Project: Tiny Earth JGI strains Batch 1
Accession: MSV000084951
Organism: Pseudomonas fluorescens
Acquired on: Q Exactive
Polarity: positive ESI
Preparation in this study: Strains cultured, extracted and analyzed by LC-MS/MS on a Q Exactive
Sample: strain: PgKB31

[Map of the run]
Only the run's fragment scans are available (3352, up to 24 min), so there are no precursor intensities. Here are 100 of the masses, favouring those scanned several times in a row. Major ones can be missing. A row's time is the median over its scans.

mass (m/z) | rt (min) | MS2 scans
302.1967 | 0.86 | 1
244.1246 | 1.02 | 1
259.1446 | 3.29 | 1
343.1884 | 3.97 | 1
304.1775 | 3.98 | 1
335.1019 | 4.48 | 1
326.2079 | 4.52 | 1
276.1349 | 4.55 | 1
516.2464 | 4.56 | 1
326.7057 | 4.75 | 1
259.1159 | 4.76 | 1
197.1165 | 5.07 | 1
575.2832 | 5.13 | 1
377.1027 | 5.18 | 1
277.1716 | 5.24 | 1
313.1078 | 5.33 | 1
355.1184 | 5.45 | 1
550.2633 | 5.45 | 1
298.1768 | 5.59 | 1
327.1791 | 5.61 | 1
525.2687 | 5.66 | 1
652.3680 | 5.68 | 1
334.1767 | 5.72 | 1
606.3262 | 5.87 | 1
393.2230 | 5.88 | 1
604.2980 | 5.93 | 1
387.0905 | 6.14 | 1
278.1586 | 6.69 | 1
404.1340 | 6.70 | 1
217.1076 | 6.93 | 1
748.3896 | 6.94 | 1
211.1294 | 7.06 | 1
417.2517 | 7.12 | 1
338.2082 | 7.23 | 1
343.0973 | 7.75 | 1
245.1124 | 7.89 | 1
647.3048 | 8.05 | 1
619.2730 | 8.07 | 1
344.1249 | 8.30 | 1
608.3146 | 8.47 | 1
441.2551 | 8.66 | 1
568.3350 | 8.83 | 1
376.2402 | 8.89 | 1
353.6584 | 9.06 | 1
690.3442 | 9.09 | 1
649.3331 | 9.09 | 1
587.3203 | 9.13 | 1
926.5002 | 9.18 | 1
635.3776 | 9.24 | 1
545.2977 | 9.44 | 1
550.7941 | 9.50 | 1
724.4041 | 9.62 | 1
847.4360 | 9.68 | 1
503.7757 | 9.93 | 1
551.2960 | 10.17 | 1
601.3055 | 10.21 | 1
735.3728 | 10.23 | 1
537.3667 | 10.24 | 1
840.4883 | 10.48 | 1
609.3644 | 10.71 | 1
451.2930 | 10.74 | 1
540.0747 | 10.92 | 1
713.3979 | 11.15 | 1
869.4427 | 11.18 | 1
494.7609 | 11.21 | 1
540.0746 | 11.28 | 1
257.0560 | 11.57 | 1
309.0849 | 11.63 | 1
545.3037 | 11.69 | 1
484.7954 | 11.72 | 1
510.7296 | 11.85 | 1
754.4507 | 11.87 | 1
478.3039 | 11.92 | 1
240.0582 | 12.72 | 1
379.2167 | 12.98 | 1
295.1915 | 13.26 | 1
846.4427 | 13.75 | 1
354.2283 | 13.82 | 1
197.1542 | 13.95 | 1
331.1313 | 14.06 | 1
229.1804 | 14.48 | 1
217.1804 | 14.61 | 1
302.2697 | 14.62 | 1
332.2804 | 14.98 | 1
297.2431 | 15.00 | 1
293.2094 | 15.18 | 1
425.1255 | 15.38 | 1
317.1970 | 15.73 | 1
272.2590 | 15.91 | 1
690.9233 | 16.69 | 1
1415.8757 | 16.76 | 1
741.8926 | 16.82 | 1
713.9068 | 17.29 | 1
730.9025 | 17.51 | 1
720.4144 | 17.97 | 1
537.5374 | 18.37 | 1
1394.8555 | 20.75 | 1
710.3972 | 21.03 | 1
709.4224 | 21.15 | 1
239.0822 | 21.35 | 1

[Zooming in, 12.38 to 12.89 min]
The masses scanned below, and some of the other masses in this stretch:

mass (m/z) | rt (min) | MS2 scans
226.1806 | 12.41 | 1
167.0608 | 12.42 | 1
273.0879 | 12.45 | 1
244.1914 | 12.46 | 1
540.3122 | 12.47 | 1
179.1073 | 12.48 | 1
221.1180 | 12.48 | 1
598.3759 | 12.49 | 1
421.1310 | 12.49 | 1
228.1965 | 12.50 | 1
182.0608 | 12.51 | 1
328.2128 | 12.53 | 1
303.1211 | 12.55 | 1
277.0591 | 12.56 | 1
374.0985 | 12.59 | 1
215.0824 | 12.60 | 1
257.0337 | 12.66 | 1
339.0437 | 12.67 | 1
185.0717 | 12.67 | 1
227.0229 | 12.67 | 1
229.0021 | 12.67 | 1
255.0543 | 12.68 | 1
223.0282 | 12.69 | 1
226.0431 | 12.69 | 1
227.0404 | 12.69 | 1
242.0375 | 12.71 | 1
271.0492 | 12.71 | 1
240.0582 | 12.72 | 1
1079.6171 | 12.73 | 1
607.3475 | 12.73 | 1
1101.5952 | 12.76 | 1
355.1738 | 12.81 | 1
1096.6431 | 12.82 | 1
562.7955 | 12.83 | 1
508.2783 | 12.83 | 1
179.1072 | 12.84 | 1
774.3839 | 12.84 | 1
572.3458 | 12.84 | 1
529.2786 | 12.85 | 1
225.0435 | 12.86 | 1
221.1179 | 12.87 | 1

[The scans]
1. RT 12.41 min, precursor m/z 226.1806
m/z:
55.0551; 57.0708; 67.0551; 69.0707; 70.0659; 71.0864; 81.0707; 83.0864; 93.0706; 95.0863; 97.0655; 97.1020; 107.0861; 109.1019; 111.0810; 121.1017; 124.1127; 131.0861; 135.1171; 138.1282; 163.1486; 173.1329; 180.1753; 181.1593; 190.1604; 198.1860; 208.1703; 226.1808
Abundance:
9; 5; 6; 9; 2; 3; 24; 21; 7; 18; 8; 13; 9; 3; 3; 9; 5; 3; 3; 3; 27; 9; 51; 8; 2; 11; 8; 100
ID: Ion formula C13H24NO2+; adduct and structure open. Confidence 1.00.
Fragment ions:
55.0551 C4H7+ (loss of C9H17NO2)
57.0708 C4H9+ (loss of C9H15NO2)
67.0551 C5H7+ (loss of C8H17NO2)
69.0707 C5H9+ (loss of C8H15NO2)
70.0659 C4H8N+ (loss of C9H16O2)
71.0864 C5H11+ (loss of C8H13NO2)
81.0707 C6H9+ (loss of C7H15NO2)
83.0864 C6H11+ (loss of C7H13NO2)
93.0706 C7H9+ (loss of C6H15NO2)
95.0863 C7H11+ (loss of C6H13NO2)
97.0655 C6H9O+ (loss of C7H15NO)
97.1020 C7H13+ (loss of C6H11NO2)
107.0861 C8H11+ (loss of C5H13NO2)
109.1019 C8H13+ (loss of C5H11NO2)
111.0810 C7H11O+ (loss of C6H13NO)
121.1017 C9H13+ (loss of C4H11NO2)
124.1127 C8H14N+ (loss of C5H10O2)
131.0861 C10H11+
135.1171 C10H15+ (loss of C3H9NO2)
138.1282 C9H16N+ (loss of C4H8O2)
163.1486 C12H19+ (loss of CH5NO2)
173.1329 C13H17+ (loss of 2 H2O + NH3)
180.1753 C12H22N+ (loss of CH2O2)
181.1593 C12H21O+ (loss of CH3NO)
190.1604 C13H20N+ (loss of 2 H2O)
198.1860 C12H24NO+ (loss of CO)
208.1703 C13H22NO+ (loss of H2O)
226.1808 C13H24NO2+ precursor

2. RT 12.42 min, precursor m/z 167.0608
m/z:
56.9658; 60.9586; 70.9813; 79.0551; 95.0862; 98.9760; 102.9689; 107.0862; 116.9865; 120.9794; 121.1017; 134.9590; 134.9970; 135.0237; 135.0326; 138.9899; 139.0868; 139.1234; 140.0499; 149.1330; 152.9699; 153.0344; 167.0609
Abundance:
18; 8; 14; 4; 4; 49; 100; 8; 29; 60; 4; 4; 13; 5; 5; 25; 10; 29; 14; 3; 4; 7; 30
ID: Precursor loses HCN to 140.0499.

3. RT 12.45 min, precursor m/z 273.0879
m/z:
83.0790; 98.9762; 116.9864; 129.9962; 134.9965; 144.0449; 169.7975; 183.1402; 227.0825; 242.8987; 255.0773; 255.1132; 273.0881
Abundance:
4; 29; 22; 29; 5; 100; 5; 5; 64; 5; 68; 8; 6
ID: Ion formula probably C14H13N2O4+. Another ion of the same compound would help confirm this. Confidence 0.80.
Fragment ions:
144.0449 C9H6NO+ (loss of C5H7NO3)
227.0825 C13H11N2O2+ (loss of CH2O2)
255.0773 C14H11N2O3+ (loss of H2O)
273.0881 C14H13N2O4+ precursor

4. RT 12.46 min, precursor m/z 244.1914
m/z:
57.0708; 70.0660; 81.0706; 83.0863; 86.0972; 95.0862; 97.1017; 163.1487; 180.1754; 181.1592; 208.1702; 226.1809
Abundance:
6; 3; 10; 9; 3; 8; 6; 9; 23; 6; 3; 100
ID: C13H26NO3+; most likely C13H25NO3 as [M+H]+. No structure assigned. Confidence 0.96. Likely class: Fatty Acyls.
Chance of each structure for C13H25NO3 [M+H]+:
13-amino-13-oxotridecanoic acid, NC(=O)CCCCCCCCCCCC(=O)O (in silico) (21%)
none of these (79%)
Fragment ions:
57.0708 C4H9+ (loss of C9H17NO3)
81.0706 C6H9+ (loss of C7H17NO3)
83.0863 C6H11+ (loss of C7H15NO3)
95.0862 C7H11+ (loss of C6H15NO3)
97.1017 C7H13+ (loss of C6H13NO3)
163.1487 C12H19+
180.1754 C12H22N+ (loss of CH2O2 + H2O)
181.1592 C12H21O+ (loss of CH5NO2)
226.1809 C13H24NO2+ (loss of H2O)

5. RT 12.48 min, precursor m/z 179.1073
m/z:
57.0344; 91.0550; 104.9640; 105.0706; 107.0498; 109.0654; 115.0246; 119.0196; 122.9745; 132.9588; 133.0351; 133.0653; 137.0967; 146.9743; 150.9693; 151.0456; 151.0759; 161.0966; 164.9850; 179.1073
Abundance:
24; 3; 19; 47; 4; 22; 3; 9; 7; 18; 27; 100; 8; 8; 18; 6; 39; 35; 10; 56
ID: C11H15O2+; most likely C11H14O2 as [M+H]+. No structure assigned. Confidence 0.94.
Fragment ions:
57.0344 C3H5O+ (loss of C8H10O)
105.0706 C8H9+ (loss of C3H6O2)
109.0654 C7H9O+ (loss of C4H6O)
133.0653 C9H9O+ (loss of C2H6O)
137.0967 C9H13O+ (loss of C2H2O)
151.0759 C9H11O2+ (loss of C2H4)
161.0966 C11H13O+ (loss of H2O)
179.1073 C11H15O2+ precursor

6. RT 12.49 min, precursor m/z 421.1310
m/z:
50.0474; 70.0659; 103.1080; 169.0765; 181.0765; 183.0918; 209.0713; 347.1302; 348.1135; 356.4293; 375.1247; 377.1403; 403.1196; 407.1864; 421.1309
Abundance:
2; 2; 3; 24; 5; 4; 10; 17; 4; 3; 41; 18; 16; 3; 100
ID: C25H17N4O3+; most likely C25H16N4O3 as [M+H]+. No structure assigned. Confidence 0.72.
Chance of each structure for C25H16N4O3 [M+H]+:
5-(22,24-dihydroporphyrin-2-yl)furan-2-carboxylic acid, O=C(O)c1ccc(C2=Cc3cc4ccc(cc5nc(cc6ccc(cc2n3)[nH]6)C=C5)[nH]4)o1 (35%)
5-(21,22-dihydroporphyrin-2-yl)furan-2-carboxylic acid, O=C(O)c1ccc(-c2cc3cc4ccc(cc5nc(cc6nc(cc2[nH]3)C=C6)C=C5)[nH]4)o1 (22%)
none of these (43%)
Fragment ions:
169.0765 C11H9N2+
181.0765 C12H9N2+
209.0713 C13H9N2O+
347.1302 C23H15N4+ (loss of C2H2O3)
348.1135 C23H14N3O+ (loss of C2H3NO2)
375.1247 C24H15N4O+ (loss of CH2O2)
377.1403 C24H17N4O+ (loss of CO2)
403.1196 C25H15N4O2+ (loss of H2O)
421.1309 C25H17N4O3+ precursor

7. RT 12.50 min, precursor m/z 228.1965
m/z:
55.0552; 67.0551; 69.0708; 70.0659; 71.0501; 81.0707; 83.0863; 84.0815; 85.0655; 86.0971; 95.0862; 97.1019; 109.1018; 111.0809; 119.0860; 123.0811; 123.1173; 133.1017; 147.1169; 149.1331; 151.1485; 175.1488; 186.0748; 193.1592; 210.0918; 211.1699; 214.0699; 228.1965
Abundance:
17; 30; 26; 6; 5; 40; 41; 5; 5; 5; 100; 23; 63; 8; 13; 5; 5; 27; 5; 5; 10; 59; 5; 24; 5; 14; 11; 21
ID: Ion formula C13H26NO2+; adduct and structure open. Confidence 1.00. Likely class: Fatty Acyls.
Fragment ions:
55.0552 C4H7+ (loss of C9H19NO2)
67.0551 C5H7+ (loss of C8H19NO2)
69.0708 C5H9+ (loss of C8H17NO2)
70.0659 C4H8N+ (loss of C9H18O2)
71.0501 C4H7O+ (loss of C9H19NO)
81.0707 C6H9+ (loss of C7H17NO2)
83.0863 C6H11+ (loss of C7H15NO2)
84.0815 C5H10N+ (loss of C8H16O2)
85.0655 C5H9O+ (loss of C8H17NO)
86.0971 C5H12N+ (loss of C8H14O2)
95.0862 C7H11+ (loss of C6H15NO2)
97.1019 C7H13+ (loss of C6H13NO2)
109.1018 C8H13+ (loss of C5H13NO2)
111.0809 C7H11O+ (loss of C6H15NO)
119.0860 C9H11+
123.0811 C8H11O+
123.1173 C9H15+ (loss of C4H11NO2)
133.1017 C10H13+
147.1169 C11H15+
149.1331 C11H17+
151.1485 C11H19+ (loss of C2H7NO2)
175.1488 C13H19+ (loss of 2 H2O + NH3)
193.1592 C13H21O+ (loss of H2O + NH3)
211.1699 C13H23O2+ (loss of NH3)
228.1965 C13H26NO2+ precursor

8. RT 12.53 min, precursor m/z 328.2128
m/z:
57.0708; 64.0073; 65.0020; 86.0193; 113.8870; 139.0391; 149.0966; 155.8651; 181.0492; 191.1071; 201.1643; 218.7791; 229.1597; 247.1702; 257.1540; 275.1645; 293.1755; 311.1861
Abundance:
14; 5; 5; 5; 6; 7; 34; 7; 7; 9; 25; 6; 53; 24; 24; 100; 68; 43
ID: Ion formula C17H30NO5+; adduct and structure open. Confidence 1.00.
Fragment ions:
57.0708 C4H9+
65.0020 C4HO+
139.0391 C7H7O3+ (loss of C10H23NO2)
149.0966 C10H13O+ (loss of C7H17NO4)
201.1643 C15H21+
229.1597 C16H21O+
247.1702 C16H23O2+
257.1540 C17H21O2+
275.1645 C17H23O3+ (loss of 2 H2O + NH3)
293.1755 C17H25O4+ (loss of H2O + NH3)
311.1861 C17H27O5+ (loss of NH3)

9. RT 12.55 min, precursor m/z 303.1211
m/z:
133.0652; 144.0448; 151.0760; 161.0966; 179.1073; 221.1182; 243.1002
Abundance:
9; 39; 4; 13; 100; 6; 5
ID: C15H20NaO5+; most likely C15H20O5 as [M+Na]+. No structure assigned. Confidence 0.98.
Chance of each structure for C15H20O5 [M+Na]+:
CCOc1ccc(C(OC(C)=O)C(C)OC(C)=O)cc1 (in silico) (11%)
(5-acetyloxy-2-methoxy-3,4,6-trimethylphenyl)methyl acetate, COc1c(C)c(C)c(OC(C)=O)c(C)c1COC(C)=O (8%)
2-(2-acetyloxy-4-ethyl-5-methoxyphenyl)ethyl acetate, CCc1cc(OC(C)=O)c(CCOC(C)=O)cc1OC (4%)
(4-acetyl-2,6-diethoxyphenyl)methyl acetate, CCOc1cc(C(C)=O)cc(OCC)c1COC(C)=O (3%)
none of these (74%)
Fragment ions:
133.0652 C9H9O+ (loss of C6H11NaO4)
161.0966 C11H13O+ (loss of C4H7NaO4)
179.1073 C11H15O2+ (loss of C4H5NaO3)
221.1182 C13H17O3+ (loss of C2H3NaO2)
243.1002 C13H16NaO3+ (loss of C2H4O2)

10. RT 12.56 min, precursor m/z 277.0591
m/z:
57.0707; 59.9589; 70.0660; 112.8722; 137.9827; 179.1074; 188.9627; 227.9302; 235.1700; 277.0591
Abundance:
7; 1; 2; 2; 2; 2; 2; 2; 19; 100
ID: Ion formula probably C14H10N2NaO3+. Another ion of the same compound would help confirm this.

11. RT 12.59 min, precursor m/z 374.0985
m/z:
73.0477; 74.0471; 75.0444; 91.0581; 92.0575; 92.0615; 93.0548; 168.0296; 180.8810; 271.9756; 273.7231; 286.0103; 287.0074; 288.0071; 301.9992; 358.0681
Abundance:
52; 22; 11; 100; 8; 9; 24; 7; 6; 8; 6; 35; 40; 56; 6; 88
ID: By mass alone: 93.0548 C3H9O3+, 75.0444 C3H7O2+.

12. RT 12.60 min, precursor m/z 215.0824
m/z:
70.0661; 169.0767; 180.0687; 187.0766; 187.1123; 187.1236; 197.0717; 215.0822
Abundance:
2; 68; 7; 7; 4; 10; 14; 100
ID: Ion formula C12H11N2O2+; adduct and structure open. Confidence 0.99.
Fragment ions:
169.0767 C11H9N2+ (loss of CH2O2)
197.0717 C12H9N2O+ (loss of H2O)
215.0822 C12H11N2O2+ precursor

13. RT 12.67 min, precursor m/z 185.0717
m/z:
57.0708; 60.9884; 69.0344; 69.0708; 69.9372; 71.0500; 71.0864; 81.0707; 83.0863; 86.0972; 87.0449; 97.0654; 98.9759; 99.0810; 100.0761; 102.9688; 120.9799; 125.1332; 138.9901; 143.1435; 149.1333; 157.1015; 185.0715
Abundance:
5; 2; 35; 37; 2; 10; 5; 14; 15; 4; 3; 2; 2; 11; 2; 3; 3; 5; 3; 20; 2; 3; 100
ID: Ion formula C11H9N2O+; adduct and structure open. Possibly formed in the source.

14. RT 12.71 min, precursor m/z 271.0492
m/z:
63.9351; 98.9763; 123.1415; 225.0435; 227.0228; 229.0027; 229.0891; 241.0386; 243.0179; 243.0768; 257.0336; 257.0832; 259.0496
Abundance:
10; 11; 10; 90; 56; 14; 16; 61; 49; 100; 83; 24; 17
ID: Precursor loses C2H4 to 243.0179, CH2O to 241.0386, C3H6 to 229.0027, CH2O2 to 225.0435.

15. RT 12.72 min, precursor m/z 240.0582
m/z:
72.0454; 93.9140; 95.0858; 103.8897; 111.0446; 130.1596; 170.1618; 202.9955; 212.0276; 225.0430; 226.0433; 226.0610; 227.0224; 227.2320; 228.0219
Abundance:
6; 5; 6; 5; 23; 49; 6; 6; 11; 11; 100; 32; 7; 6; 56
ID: Precursor loses C2H4 to 212.0276.

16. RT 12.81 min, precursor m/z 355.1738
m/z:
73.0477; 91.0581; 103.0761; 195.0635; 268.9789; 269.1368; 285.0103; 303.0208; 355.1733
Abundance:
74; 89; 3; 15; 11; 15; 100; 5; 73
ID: Likely siloxane background ion. Confidence 0.95.

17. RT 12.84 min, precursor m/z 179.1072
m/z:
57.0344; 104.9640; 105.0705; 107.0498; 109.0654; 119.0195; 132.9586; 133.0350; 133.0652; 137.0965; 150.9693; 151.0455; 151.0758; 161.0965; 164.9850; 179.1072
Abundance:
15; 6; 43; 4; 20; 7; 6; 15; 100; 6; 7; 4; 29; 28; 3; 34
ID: C11H15O2+; most likely C11H14O2 as [M+H]+. No structure assigned. Confidence 0.96.
Fragment ions:
57.0344 C3H5O+ (loss of C8H10O)
105.0705 C8H9+ (loss of C3H6O2)
107.0498 C7H7O+ (loss of C4H8O)
109.0654 C7H9O+ (loss of C4H6O)
133.0652 C9H9O+ (loss of C2H6O)
137.0965 C9H13O+ (loss of C2H2O)
151.0758 C9H11O2+ (loss of C2H4)
161.0965 C11H13O+ (loss of H2O)
179.1072 C11H15O2+ precursor

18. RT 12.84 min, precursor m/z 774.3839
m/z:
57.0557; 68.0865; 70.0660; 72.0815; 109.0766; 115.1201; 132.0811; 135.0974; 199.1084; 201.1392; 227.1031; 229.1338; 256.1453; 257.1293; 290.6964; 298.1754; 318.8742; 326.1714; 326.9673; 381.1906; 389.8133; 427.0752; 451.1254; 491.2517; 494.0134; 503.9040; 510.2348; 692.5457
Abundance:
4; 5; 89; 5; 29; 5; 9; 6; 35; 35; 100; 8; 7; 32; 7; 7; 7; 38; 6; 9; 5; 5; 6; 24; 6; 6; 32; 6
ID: Ion formula probably C40H52N7O9+. Confidence 0.58.
Fragment ions:
70.0660 C4H8N+
72.0815 C4H10N+
109.0766 C6H9N2+
132.0811 C9H10N+
199.1084 C9H15N2O3+
201.1392 C13H17N2+
227.1031 C10H15N2O4+
229.1338 C14H17N2O+
256.1453 C15H18N3O+
257.1293 C15H17N2O2+
326.1714 C15H24N3O5+
491.2517 C24H35N4O7+
510.2348 C23H34N4O9+•

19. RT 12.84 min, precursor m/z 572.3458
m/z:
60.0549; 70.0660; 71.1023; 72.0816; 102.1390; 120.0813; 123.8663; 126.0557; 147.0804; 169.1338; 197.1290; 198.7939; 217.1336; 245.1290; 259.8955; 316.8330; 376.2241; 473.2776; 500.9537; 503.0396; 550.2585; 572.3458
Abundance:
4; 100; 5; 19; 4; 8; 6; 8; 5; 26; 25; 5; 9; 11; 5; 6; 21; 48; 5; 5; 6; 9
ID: C30H46N5O6+; most likely C30H45N5O6 as [M+H]+. No structure assigned. Confidence 0.93. Likely class: Polypeptides.
Chance of each structure for C30H45N5O6 [M+H]+:
CC(C)CC(NC(=O)C(Cc1ccccc1)NC(=O)C1CCCN1C(=O)C1CCCN1C(=O)C(N)C(C)C)C(=O)O (60%)
none of these (40%)
Fragment ions:
70.0660 C4H8N+
72.0816 C4H10N+
120.0813 C8H10N+
126.0557 C6H8NO2+
147.0804 C10H11O+
169.1338 C9H17N2O+
197.1290 C10H17N2O2+
217.1336 C13H17N2O+
245.1290 C14H17N2O2+
376.2241 C20H30N3O4+ (loss of C10H16N2O2)
473.2776 C25H37N4O5+ (loss of C5H9NO)
572.3458 C30H46N5O6+ precursor

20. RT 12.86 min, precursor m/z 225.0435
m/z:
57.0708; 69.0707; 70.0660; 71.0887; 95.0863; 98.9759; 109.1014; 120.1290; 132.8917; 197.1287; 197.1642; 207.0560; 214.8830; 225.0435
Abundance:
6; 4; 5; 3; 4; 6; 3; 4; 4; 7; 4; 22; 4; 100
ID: Unassigned.

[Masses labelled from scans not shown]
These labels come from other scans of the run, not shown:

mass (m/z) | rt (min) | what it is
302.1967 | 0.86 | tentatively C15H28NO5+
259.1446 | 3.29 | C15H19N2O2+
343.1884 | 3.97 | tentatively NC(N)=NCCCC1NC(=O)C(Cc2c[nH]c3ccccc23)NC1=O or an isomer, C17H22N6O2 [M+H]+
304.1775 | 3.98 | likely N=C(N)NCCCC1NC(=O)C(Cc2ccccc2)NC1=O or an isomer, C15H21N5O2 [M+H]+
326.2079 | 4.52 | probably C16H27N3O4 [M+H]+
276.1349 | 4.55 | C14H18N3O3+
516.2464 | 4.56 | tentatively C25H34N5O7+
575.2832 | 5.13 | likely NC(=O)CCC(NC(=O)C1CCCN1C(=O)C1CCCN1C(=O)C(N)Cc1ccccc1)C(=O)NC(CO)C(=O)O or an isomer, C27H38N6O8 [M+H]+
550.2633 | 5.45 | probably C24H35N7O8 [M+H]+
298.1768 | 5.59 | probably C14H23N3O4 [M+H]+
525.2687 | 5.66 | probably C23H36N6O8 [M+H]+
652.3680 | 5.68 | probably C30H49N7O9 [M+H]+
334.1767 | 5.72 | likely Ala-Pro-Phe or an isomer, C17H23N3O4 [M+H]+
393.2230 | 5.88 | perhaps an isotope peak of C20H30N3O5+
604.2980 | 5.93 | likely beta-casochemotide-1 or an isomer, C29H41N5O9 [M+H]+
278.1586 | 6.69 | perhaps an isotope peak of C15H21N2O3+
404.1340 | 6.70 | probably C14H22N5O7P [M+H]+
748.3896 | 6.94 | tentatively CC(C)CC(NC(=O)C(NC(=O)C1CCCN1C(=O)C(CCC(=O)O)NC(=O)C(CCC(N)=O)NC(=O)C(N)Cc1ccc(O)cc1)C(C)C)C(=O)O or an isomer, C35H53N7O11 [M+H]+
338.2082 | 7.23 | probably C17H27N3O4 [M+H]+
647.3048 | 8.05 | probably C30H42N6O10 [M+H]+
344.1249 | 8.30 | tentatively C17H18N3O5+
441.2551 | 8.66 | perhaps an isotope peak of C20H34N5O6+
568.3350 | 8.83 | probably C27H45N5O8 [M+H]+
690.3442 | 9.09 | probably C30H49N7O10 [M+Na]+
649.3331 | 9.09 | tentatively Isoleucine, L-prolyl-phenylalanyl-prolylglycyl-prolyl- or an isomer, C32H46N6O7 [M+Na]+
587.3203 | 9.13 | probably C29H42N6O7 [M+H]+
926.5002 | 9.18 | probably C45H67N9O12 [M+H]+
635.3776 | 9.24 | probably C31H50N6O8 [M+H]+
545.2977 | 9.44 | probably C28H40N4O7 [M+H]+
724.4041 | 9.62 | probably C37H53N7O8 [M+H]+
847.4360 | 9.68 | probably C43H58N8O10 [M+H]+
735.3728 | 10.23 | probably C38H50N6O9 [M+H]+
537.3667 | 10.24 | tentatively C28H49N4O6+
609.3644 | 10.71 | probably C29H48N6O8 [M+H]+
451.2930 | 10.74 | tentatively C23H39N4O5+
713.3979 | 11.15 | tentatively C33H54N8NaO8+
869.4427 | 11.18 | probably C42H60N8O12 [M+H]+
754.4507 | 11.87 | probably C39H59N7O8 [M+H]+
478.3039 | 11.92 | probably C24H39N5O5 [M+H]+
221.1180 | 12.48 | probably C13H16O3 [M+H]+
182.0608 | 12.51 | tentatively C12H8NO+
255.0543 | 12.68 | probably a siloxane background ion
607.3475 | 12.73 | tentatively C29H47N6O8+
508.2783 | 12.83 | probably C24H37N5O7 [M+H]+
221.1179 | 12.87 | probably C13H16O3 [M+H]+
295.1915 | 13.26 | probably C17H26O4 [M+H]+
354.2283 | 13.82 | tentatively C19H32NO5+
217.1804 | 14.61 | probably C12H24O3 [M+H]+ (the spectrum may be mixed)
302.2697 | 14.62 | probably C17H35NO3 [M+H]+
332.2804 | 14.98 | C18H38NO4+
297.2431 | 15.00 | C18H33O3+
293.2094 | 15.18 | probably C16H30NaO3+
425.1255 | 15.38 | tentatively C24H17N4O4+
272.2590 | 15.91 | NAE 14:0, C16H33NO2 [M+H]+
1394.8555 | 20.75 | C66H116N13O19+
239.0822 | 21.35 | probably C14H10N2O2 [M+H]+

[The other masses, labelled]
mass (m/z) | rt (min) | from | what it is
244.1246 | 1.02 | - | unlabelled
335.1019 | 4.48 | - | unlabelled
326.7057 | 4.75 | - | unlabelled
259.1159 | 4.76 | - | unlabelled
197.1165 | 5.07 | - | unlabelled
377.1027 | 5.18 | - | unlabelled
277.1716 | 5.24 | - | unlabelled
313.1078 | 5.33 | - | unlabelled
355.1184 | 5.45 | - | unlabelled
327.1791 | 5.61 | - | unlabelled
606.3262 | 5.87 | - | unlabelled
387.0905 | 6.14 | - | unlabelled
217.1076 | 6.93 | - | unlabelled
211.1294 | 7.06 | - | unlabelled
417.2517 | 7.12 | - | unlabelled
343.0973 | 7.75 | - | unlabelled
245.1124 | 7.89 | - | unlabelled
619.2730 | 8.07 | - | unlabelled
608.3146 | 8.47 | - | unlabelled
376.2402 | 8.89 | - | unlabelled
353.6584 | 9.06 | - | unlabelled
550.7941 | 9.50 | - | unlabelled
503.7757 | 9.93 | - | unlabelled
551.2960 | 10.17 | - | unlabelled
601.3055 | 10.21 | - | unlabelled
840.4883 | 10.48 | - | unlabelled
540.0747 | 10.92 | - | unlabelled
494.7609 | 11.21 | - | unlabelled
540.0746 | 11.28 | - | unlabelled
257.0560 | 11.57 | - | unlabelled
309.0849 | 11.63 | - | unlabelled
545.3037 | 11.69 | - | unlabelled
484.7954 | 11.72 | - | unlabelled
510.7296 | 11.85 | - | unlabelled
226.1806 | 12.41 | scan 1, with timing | probably [M+H-H2O]+ of the molecule that gives 244.1914 (C13H25NO3)
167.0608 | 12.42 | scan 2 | unlabelled
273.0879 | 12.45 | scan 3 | tentatively C14H13N2O4+
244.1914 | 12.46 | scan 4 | probably C13H25NO3 [M+H]+
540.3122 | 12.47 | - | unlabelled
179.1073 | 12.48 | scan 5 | probably C11H14O2 [M+H]+
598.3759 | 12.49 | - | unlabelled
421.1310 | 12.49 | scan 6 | probably C25H16N4O3 [M+H]+
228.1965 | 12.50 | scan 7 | C13H26NO2+
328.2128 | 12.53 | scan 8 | C17H30NO5+
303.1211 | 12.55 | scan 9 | probably C15H20O5 [M+Na]+
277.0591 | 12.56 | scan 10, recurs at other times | tentatively C14H10N2NaO3+ (perhaps background, or a peak's tail)
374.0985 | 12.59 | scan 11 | unlabelled
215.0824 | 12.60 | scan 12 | C12H11N2O2+
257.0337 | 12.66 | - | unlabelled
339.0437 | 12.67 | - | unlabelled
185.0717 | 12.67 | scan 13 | probably C11H9N2O+
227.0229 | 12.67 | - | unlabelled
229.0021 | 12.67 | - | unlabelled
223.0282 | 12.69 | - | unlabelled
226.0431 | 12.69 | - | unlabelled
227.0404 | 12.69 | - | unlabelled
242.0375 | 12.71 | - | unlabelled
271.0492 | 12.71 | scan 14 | unlabelled
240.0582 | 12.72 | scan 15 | unlabelled
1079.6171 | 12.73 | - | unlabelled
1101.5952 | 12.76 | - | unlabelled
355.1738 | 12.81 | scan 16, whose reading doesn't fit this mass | unlabelled
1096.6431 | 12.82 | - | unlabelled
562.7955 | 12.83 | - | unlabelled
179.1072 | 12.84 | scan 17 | probably C11H14O2 [M+H]+
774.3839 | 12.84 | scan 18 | tentatively C40H52N7O9+
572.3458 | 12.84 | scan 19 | probably C30H45N5O6 [M+H]+
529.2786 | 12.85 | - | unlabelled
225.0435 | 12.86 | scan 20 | unlabelled
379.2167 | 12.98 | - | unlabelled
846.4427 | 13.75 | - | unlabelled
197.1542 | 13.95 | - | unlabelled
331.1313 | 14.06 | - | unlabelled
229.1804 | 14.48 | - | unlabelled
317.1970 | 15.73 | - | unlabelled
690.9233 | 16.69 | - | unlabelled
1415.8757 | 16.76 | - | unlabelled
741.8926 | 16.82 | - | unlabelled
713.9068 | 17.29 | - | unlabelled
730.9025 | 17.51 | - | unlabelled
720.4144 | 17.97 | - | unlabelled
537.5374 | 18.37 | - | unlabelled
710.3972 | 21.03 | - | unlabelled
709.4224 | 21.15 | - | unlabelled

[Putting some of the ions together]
- At 12.46 min, 2 masses probably come from one molecule, C13H25NO3: 244.1914 [M+H]+ and 226.1806 [M+H-H2O]+.